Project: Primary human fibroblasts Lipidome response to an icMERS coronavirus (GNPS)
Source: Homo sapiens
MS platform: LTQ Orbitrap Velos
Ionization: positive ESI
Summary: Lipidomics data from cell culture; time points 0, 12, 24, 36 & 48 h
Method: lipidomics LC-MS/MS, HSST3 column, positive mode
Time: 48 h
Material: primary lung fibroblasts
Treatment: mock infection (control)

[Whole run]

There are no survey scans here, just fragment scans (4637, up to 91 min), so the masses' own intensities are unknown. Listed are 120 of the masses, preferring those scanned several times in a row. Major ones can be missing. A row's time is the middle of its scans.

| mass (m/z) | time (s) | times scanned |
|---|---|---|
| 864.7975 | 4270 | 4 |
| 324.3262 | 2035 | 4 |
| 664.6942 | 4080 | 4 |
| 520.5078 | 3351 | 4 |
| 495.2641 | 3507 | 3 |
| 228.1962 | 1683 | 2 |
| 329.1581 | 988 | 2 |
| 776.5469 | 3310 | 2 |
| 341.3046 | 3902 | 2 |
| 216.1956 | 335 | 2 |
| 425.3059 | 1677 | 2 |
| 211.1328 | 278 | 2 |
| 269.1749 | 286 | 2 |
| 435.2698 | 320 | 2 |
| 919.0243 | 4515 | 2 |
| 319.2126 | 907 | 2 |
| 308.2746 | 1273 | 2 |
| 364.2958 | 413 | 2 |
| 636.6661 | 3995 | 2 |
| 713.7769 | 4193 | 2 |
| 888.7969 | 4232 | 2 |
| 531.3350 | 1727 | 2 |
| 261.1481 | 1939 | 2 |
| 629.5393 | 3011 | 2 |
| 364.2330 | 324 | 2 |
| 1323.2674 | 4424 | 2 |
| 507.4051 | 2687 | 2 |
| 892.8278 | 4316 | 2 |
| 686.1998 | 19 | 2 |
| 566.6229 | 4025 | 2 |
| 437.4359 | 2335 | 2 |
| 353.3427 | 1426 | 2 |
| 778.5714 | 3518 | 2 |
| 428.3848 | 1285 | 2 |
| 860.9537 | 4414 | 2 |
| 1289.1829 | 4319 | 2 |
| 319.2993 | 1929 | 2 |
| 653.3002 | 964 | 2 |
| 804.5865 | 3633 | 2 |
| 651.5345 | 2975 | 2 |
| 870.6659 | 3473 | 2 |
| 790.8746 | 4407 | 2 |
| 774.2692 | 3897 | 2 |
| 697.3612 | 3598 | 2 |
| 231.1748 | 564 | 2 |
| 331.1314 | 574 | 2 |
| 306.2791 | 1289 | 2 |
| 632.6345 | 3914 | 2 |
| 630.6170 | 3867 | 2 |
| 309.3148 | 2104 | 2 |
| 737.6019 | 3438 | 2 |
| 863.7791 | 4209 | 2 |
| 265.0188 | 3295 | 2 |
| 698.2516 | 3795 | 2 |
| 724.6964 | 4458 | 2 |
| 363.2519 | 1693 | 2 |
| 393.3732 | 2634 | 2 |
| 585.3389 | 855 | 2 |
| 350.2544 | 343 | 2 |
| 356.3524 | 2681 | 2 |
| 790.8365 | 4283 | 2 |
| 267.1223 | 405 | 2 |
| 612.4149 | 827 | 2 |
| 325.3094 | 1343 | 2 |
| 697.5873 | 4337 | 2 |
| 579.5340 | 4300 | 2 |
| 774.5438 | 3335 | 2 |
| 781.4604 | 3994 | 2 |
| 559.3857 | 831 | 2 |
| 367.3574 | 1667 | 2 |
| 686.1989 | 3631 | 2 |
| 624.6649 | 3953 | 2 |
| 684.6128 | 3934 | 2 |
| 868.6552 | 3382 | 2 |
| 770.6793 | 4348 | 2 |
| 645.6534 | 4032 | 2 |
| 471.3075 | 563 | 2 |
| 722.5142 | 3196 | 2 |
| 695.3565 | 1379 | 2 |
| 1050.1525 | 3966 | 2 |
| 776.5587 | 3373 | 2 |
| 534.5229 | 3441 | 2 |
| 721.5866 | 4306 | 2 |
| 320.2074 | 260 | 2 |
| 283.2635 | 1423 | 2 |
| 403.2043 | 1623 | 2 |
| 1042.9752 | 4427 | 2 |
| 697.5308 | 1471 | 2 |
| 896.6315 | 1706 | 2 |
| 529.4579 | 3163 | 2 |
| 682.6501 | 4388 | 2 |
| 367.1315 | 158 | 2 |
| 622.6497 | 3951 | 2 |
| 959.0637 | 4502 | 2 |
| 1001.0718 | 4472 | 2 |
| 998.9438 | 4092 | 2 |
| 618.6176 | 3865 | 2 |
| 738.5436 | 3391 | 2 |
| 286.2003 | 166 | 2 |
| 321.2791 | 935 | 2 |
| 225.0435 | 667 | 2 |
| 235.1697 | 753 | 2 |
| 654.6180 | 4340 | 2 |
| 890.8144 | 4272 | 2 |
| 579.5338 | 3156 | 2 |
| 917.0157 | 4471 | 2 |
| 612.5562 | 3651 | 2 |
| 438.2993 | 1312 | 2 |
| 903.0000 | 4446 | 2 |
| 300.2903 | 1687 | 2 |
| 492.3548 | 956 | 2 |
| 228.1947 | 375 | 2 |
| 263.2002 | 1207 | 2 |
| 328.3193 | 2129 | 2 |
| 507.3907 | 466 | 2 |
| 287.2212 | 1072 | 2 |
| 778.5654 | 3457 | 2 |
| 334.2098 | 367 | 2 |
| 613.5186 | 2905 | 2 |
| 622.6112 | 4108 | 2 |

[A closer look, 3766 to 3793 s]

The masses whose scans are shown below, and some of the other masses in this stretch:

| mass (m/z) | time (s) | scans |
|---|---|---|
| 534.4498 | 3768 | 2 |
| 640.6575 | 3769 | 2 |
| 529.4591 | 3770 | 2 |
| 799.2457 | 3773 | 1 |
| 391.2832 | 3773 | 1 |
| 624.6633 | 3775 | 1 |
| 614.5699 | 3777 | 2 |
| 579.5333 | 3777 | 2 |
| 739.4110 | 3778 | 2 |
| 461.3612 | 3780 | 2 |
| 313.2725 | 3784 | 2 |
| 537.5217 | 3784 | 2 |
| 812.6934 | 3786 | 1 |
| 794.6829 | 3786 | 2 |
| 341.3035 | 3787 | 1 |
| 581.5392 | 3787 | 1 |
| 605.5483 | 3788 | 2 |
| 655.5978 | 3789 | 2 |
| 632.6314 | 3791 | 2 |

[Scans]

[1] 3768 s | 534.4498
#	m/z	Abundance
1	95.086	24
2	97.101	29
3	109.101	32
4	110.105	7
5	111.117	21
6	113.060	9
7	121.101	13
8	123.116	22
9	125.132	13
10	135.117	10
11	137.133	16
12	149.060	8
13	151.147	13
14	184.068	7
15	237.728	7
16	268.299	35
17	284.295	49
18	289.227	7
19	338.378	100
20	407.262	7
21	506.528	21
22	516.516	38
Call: Best ion formula, uncertain: C33H60NO4+.
Peak formulas, by exact mass: 95.086: C7H11+; 97.101: C7H13+; 109.101: C8H13+; 111.117: C8H15+; 113.060: C6H9O2+; 121.101: C9H13+; 123.116: C9H15+; 125.132: C9H17+; 135.117: C10H15+; 137.133: C10H17+; 149.060: C9H9O2+; 151.147: C11H19+; 268.299: C18H38N+; 284.295: C18H38NO+; 338.378: C23H48N+ loss of C10H12O4

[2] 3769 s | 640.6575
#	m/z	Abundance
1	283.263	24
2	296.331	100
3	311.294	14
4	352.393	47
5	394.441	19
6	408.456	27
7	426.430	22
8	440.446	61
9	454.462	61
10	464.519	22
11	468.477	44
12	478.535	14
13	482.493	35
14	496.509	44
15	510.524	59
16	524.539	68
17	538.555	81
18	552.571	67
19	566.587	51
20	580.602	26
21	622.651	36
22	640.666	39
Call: Losses from the precursor: H2O to 622.651. Formula candidates: C41H86NO3+, score 0.20.

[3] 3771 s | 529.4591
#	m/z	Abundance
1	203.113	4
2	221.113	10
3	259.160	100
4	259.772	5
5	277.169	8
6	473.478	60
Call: The ion is C35H61O3+. This scan alone may not settle the call. Some main peaks are unassigned, so the spectrum may be mixed.

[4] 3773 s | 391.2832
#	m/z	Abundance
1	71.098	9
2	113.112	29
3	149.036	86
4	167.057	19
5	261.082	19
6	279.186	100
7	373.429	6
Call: Best ion formula, uncertain: C24H39O4+. This scan alone may not settle the call. Some main peaks are unassigned, so the spectrum may be mixed.

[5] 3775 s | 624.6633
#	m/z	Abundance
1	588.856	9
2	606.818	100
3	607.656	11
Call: The ion is C41H86NO2+. This scan alone may not settle the call.

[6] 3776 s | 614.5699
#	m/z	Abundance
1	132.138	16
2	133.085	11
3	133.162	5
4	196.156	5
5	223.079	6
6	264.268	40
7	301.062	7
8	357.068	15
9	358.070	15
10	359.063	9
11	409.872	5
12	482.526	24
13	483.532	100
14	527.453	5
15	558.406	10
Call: Best ion formula, uncertain: C37H76NO5+. This scan alone may not settle the call.

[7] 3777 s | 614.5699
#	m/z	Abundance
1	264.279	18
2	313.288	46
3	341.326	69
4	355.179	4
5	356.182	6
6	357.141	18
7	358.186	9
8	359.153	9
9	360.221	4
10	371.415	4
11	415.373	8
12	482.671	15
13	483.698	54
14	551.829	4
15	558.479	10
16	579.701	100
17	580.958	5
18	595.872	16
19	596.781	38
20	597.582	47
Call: Best ion formula, uncertain: C37H76NO5+. This scan alone may not settle the call. Some main peaks are unassigned, so the spectrum may be mixed.

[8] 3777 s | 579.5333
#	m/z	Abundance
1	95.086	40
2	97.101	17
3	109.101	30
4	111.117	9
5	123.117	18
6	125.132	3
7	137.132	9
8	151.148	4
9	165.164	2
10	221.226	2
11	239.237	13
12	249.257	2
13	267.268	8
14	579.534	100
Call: Best ion formula, uncertain: C37H71O4+.
Peak formulas, by exact mass: 95.086: C7H11+; 97.101: C7H13+; 109.101: C8H13+; 111.117: C8H15+; 123.117: C9H15+; 125.132: C9H17+; 137.132: C10H17+; 151.148: C11H19+; 165.164: C12H21+; 221.226: C16H29+; 239.237: C16H31O+; 249.257: C18H33+; 267.268: C18H35O+; 579.534: C37H71O4+ precursor

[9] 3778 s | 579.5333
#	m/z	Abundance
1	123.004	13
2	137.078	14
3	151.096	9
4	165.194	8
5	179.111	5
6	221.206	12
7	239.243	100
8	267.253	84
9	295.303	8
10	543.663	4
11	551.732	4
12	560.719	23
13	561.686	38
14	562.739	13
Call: The ion is C37H71O4+. This scan alone may not settle the call.

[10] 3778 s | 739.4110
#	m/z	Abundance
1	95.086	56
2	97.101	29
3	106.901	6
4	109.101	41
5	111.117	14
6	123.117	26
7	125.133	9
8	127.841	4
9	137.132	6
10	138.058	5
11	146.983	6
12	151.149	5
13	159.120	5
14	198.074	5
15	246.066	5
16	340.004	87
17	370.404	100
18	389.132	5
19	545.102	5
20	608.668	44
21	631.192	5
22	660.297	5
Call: Small ions: 125.133 C9H17+, 111.117 C8H15+, 97.101 C7H13+.

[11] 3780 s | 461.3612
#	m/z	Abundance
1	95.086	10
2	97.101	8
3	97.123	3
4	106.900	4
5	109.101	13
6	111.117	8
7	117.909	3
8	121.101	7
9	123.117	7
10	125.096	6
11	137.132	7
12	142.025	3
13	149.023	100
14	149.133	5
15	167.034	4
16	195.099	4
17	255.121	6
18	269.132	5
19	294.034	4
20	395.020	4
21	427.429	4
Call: Ion C29H49O4+, likely [M+H]+ of C29H48O4; structure open. Likely class: Benzene and substituted derivatives.
Ranked candidates for C29H48O4 [M+H]+: 1-O-decyl 2-O-undecyl benzene-1,2-dicarboxylate, CCCCCCCCCCCOC(=O)c1ccccc1C(=O)OCCCCCCCCCC 0.19; 2-henicosoxycarbonylbenzoic acid, CCCCCCCCCCCCCCCCCCCCCOC(=O)c1ccccc1C(=O)O 0.07; 1-O-decyl 2-O-(9-methyldecyl) benzene-1,2-dicarboxylate, CCCCCCCCCCOC(=O)c1ccccc1C(=O)OCCCCCCCCC(C)C 0.03; other 0.71
Peak formulas, by exact mass: 95.086: C7H11+; 97.101: C7H13+; 109.101: C8H13+; 111.117: C8H15+; 121.101: C9H13+; 123.117: C9H15+; 125.096: C8H13O+; 137.132: C10H17+; 149.023: C8H5O3+; 149.133: C11H17+; 167.034: C8H7O4+

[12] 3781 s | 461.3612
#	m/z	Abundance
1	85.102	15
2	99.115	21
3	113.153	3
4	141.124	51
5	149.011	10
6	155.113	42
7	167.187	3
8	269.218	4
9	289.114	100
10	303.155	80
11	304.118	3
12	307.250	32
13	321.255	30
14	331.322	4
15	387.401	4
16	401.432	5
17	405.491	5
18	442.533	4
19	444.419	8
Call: The ion is C29H49O4+. This scan alone may not settle the call. Some main peaks are unassigned, so the spectrum may be mixed.

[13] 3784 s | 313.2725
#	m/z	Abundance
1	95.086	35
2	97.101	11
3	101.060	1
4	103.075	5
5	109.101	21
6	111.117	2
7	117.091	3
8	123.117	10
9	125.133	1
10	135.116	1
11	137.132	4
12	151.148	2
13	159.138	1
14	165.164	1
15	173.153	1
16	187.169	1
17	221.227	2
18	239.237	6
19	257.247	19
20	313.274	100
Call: Likely the lipid MG 16:0 (C19H38O4, [M+H-H2O]+).
Peak formulas, by exact mass: 95.086: C7H11+; 97.101: C7H13+; 101.060: C5H9O2+; 103.075: C5H11O2+; 109.101: C8H13+; 111.117: C8H15+; 117.091: C6H13O2+ loss of C13H24O; 123.117: C9H15+ loss of C10H22O3; 137.132: C10H17+ loss of C9H20O3; 151.148: C11H19+ loss of C8H18O3; 221.227: C16H29+ loss of C3H8O3; 239.237: C16H31O+ loss of C3H6O2; 257.247: C16H33O2+ loss of C3H4O; 313.274: C19H37O3+ precursor

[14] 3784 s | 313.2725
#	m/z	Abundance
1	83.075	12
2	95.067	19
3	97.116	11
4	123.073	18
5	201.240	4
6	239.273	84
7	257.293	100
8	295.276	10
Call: Best ion formula, uncertain: C19H37O3+. This scan alone may not settle the call.

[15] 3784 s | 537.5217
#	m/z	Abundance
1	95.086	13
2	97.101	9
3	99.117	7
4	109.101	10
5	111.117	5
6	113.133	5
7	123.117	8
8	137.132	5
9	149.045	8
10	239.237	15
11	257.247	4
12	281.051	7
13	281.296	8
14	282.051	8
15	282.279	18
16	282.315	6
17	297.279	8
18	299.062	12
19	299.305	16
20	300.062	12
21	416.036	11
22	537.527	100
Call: Small ions: 113.133 C8H17+, 111.117 C8H15+, 99.117 C7H15+, 97.101 C7H13+.

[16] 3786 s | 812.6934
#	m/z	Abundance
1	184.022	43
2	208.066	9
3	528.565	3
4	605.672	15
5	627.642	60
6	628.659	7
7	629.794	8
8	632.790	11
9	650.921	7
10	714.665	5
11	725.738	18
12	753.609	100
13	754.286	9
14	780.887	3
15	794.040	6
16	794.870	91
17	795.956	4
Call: Best ion formula, uncertain: C48H94NO8+. This scan alone may not settle the call.

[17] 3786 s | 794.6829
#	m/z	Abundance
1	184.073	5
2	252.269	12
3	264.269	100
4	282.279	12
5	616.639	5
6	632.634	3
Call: Ion C48H92NO7+, likely [M+H-H2O]+ of C48H93NO8; structure open. This scan alone may not settle the call.
Peak formulas, by exact mass: 252.269: C17H34N+; 264.269: C18H34N+; 282.279: C18H36NO+; 616.639: C42H82NO+ loss of C6H10O6

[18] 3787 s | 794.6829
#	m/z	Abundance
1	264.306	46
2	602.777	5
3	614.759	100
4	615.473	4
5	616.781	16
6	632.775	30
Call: Best ion formula, uncertain: C48H92NO7+. This scan alone may not settle the call. Some main peaks are unassigned, so the spectrum may be mixed.

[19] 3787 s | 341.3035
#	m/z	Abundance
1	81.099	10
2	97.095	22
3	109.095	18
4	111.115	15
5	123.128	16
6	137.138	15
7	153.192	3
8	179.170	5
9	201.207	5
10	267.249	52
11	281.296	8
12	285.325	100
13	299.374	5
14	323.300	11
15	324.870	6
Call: The ion is C21H41O3+. This scan alone may not settle the call. Some main peaks are unassigned, so the spectrum may be mixed.

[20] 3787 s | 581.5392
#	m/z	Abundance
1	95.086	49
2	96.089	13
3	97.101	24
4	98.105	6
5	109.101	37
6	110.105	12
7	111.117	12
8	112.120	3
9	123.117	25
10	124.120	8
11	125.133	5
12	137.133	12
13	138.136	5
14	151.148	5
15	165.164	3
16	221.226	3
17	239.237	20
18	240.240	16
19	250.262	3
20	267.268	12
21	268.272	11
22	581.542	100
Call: Small ions: 125.133 C9H17+, 111.117 C8H15+, 97.101 C7H13+.

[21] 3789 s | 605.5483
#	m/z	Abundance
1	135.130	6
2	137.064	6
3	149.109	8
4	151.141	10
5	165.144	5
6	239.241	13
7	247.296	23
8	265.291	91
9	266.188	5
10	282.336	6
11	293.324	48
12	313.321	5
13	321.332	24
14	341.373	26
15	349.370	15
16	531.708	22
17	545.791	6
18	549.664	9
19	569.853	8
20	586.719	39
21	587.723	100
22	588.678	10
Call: The ion is C39H73O4+. This scan alone may not settle the call.

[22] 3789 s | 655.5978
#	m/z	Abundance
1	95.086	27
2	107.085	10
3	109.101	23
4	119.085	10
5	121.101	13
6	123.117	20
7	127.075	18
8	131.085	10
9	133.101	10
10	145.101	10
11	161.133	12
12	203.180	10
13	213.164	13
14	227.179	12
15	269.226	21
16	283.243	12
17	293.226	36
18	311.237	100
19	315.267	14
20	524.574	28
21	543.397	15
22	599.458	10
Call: Formula candidates: C44H79O3+, score 0.18; C39H79N2O5+, score 0.15.

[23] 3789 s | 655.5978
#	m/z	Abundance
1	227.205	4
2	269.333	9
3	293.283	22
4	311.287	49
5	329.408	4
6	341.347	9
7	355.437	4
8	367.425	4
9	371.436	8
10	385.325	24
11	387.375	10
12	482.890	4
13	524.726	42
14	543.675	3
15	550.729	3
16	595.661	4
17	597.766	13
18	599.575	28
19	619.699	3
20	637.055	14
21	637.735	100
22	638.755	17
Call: Best ion formula, uncertain: C42H80NaO3+. Another ion of the same compound would help confirm this. Some main peaks are unassigned, so the spectrum may be mixed.

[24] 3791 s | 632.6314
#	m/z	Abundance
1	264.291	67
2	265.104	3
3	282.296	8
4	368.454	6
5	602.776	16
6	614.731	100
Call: The ion is C42H82NO2+. This scan alone may not settle the call. Some main peaks are unassigned, so the spectrum may be mixed.

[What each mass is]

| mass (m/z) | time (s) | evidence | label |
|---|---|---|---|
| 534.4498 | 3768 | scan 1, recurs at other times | tentatively C33H60NO4+ (perhaps background, or a peak's tail) |
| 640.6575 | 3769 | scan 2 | unlabelled |
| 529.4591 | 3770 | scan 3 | probably C35H61O3+ (the spectrum may be mixed) |
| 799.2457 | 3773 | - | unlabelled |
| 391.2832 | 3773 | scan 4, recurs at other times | tentatively C24H39O4+ (the spectrum may be mixed) (perhaps background, or a peak's tail) |
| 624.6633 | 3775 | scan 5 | probably C41H86NO2+ |
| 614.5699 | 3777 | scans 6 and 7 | tentatively C37H76NO5+ |
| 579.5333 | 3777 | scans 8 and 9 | tentatively C37H71O4+ |
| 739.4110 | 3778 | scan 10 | unlabelled |
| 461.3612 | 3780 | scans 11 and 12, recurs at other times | probably C29H48O4 [M+H]+ (perhaps background, or a peak's tail) |
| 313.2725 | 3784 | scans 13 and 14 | likely MG 16:0, C19H38O4 [M+H-H2O]+ |
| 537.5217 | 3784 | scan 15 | unlabelled |
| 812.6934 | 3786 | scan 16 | tentatively C48H94NO8+ |
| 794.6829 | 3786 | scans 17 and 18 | probably C48H93NO8 [M+H-H2O]+ |
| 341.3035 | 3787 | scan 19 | probably C21H41O3+ (the spectrum may be mixed) |
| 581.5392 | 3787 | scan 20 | unlabelled |
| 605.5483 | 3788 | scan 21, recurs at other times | probably C39H73O4+ (perhaps background, or a peak's tail) |
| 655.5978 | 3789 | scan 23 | tentatively C42H80NaO3+ (the spectrum may be mixed) |
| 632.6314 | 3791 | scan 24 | probably C42H82NO2+ (the spectrum may be mixed) |